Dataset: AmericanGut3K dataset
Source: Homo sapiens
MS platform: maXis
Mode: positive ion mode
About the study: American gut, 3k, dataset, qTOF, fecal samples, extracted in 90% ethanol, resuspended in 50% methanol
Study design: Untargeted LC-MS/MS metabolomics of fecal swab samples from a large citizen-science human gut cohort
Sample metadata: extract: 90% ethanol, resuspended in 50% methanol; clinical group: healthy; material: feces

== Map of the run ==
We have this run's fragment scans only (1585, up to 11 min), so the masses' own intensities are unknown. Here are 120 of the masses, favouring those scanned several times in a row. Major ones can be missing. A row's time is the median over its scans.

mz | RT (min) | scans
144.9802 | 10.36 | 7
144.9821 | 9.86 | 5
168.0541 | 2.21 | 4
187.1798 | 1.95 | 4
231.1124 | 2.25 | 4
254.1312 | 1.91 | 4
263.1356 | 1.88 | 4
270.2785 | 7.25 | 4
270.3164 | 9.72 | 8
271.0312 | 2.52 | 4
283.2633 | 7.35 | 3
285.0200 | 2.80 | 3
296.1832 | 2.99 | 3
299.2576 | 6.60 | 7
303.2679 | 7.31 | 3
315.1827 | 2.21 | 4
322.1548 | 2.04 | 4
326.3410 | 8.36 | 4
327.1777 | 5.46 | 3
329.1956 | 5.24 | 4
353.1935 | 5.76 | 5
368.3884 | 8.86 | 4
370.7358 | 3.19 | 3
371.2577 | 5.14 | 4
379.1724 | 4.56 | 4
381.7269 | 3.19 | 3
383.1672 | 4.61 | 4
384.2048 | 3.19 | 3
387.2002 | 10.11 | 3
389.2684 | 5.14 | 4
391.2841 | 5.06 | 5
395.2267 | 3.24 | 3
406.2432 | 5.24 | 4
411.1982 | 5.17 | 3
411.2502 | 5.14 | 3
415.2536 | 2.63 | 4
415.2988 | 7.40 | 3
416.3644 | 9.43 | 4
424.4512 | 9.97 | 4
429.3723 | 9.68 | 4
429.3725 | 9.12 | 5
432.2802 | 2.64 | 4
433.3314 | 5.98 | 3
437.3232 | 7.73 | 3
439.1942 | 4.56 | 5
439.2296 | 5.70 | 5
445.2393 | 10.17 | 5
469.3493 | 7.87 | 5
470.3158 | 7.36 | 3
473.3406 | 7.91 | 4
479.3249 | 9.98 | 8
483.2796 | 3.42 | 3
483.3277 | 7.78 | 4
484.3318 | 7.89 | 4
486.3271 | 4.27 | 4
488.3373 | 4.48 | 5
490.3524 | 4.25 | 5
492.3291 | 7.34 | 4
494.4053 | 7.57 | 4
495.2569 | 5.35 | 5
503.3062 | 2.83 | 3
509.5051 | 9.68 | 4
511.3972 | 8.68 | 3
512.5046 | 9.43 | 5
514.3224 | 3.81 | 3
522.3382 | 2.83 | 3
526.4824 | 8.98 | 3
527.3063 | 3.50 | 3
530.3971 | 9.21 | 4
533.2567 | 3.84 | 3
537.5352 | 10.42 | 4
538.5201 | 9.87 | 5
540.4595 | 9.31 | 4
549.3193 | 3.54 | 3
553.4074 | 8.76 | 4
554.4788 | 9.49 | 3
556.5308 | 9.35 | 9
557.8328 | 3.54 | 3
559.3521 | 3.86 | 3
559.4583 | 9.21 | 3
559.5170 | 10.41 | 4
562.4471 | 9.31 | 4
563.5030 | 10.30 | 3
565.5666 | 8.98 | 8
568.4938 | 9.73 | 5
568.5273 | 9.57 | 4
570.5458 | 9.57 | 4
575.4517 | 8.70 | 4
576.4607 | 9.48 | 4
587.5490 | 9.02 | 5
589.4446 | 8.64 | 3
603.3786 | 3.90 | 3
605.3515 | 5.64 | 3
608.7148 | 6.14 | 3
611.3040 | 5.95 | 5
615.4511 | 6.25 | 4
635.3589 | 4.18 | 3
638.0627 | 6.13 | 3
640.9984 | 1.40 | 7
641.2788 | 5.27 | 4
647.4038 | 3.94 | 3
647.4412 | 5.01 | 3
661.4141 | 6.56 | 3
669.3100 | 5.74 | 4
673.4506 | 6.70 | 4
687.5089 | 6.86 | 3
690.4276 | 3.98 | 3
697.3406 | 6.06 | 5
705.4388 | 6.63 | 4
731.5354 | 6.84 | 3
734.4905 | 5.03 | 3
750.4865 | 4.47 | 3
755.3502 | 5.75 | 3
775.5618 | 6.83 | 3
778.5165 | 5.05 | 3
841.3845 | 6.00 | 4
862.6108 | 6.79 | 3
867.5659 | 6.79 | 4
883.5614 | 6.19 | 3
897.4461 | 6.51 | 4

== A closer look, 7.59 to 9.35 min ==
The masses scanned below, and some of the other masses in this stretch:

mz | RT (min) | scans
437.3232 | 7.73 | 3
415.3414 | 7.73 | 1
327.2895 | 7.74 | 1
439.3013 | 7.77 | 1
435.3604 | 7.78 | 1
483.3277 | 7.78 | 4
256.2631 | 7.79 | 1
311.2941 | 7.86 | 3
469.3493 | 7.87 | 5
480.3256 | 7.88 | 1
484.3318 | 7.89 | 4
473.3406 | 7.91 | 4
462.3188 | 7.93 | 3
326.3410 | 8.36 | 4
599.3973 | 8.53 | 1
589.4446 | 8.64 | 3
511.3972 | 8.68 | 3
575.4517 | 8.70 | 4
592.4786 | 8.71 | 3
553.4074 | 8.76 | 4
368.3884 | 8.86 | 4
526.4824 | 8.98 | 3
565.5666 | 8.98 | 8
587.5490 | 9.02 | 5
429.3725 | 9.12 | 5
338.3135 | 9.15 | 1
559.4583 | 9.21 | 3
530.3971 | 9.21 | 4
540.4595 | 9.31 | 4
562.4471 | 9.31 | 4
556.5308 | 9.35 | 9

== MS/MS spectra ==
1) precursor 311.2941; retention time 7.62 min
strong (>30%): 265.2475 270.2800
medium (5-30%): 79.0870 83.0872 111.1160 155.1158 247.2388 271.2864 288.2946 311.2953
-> Best ion formula, uncertain: C20H39O2+. Some main peaks are unassigned, so the spectrum may be mixed.

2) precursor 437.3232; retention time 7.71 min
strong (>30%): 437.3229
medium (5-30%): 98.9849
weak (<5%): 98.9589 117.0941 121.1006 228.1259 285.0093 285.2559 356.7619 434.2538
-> Best ion formula, uncertain: C24H46NaO5+. This ion alone may not settle the call. Estimated probability 0.68.
Assigned peaks: 121.1006 C9H13+; 437.3229 C24H46NaO5+ (precursor)

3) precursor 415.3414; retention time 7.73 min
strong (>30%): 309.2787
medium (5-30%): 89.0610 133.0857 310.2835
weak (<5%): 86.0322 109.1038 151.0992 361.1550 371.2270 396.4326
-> Tentatively 2-[2-(2-hydroxyethoxy)ethoxy]ethyl (Z)-octadec-9-enoate, CCCCCCCCC=CCCCCCCCC(=O)OCCOCCOCCO or a related isomer (C24H46O5, [M+H]+). Estimated probability 0.55. Likely class: Fatty Acyls. This scan alone may not settle the call.
Assigned peaks: 309.2787 C20H37O2+

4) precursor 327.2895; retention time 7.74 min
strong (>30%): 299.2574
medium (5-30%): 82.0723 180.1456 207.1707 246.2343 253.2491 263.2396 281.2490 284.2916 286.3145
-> Best ion formula, uncertain: C20H39O3+.

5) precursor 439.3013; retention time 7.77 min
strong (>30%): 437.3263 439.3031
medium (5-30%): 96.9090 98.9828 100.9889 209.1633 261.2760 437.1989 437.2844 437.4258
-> Formula: undetermined. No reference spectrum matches.

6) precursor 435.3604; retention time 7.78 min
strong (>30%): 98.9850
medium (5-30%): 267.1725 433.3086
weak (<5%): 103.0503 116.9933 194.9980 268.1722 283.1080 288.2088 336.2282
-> [M+H]+ of C24H51O4P; probably Tris(2-ethylhexyl)phosphate, CCCCC(CC)COP(=O)(OCC(CC)CCCC)OCC(CC)CCCC or a near isomer. Estimated probability 0.75. Likely class: Organic phosphoric acids and derivatives. This scan alone may not settle the call.
Chance of each structure for C24H51O4P [M+H]+: Tris(2-ethylhexyl)phosphate, CCCCC(CC)COP(=O)(OCC(CC)CCCC)OCC(CC)CCCC, p=17%; not listed, p=83%
Assigned peaks: 98.9850 H4O4P+; 267.1725 C12H28O4P+

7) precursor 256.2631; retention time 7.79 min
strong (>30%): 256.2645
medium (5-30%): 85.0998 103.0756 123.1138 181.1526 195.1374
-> Ion formula C16H34NO+; adduct and structure open.

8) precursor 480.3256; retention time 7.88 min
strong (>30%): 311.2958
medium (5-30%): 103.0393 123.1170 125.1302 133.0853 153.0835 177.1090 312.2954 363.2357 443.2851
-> Low-mass fragments fit 123.1170 C9H15+, 103.0393 C4H7O3+. Formula: undetermined. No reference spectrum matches.

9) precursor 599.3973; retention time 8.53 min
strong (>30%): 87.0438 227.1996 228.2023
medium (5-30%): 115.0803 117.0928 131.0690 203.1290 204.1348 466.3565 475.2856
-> Best ion formula, uncertain: C36H55O7+. This scan alone may not settle the call. Estimated probability 0.80.
Assigned peaks: 87.0438 C4H7O2+; 131.0690 C6H11O3+; 227.1996 C14H27O2+; 466.3565 C35H46+•

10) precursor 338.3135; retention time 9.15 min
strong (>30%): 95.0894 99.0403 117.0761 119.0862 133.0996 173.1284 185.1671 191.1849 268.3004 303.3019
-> Low-mass fragments fit 119.0862 C9H11+. Formula: undetermined. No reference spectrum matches.

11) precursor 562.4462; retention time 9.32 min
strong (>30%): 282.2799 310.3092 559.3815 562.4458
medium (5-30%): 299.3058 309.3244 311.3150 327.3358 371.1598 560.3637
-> Best ion formula, uncertain: C32H61NNaO5+. This ion alone may not settle the call. Estimated probability 0.77.
Assigned peaks: 282.2799 C18H36NO+; 310.3092 C20H40NO+; 562.4458 C32H61NNaO5+ (precursor)

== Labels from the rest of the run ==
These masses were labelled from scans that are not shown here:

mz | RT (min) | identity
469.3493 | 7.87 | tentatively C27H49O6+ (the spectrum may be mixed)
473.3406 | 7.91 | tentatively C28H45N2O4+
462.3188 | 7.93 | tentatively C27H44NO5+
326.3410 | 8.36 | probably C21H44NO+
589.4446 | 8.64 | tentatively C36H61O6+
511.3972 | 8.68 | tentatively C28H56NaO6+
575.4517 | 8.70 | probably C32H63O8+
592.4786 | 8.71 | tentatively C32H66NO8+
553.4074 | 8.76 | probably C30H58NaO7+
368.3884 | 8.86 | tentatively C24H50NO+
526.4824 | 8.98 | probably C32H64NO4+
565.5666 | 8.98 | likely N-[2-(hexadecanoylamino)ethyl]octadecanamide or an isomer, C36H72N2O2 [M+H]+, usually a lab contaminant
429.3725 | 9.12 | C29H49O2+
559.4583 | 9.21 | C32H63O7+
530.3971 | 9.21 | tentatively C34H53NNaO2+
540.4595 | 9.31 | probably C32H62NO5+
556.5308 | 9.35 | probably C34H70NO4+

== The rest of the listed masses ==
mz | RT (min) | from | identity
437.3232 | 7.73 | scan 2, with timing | probably [M+Na]+ of the molecule that gives 415.3414 (C24H46O5), usually a lab contaminant
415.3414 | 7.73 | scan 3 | tentatively 2-[2-(2-hydroxyethoxy)ethoxy]ethyl (Z)-octadec-9-enoate or an isomer, C24H46O5 [M+H]+, usually a lab contaminant
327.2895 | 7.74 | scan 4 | tentatively C20H39O3+
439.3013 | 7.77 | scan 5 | unknown
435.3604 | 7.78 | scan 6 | likely Tris(2-ethylhexyl)phosphate or an isomer, C24H51O4P [M+H]+, usually a lab contaminant
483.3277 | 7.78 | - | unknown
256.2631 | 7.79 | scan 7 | probably C16H34NO+
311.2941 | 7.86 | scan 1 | tentatively C20H39O2+ (the spectrum may be mixed)
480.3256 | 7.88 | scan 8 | unknown
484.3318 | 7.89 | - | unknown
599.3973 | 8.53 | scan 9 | tentatively C36H55O7+
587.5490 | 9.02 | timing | probably [M+Na]+ of the molecule that gives 565.5666 (likely N-[2-(hexadecanoylamino)ethyl]octadecanamide or an isomer), usually a lab contaminant
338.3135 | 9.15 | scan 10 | unknown
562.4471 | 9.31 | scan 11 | tentatively C32H61NNaO5+

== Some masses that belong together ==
- At 7.73 min, 2 masses probably come from one molecule, tentatively 2-[2-(2-hydroxyethoxy)ethoxy]ethyl (Z)-octadec-9-enoate or an isomer (C24H46O5), usually a lab contaminant: 415.3414 [M+H]+ and 437.3232 [M+Na]+.
- At 8.98 min, 2 masses probably come from one molecule, likely N-[2-(hexadecanoylamino)ethyl]octadecanamide or an isomer (C36H72N2O2), usually a lab contaminant: 565.5666 [M+H]+ and 587.5490 [M+Na]+.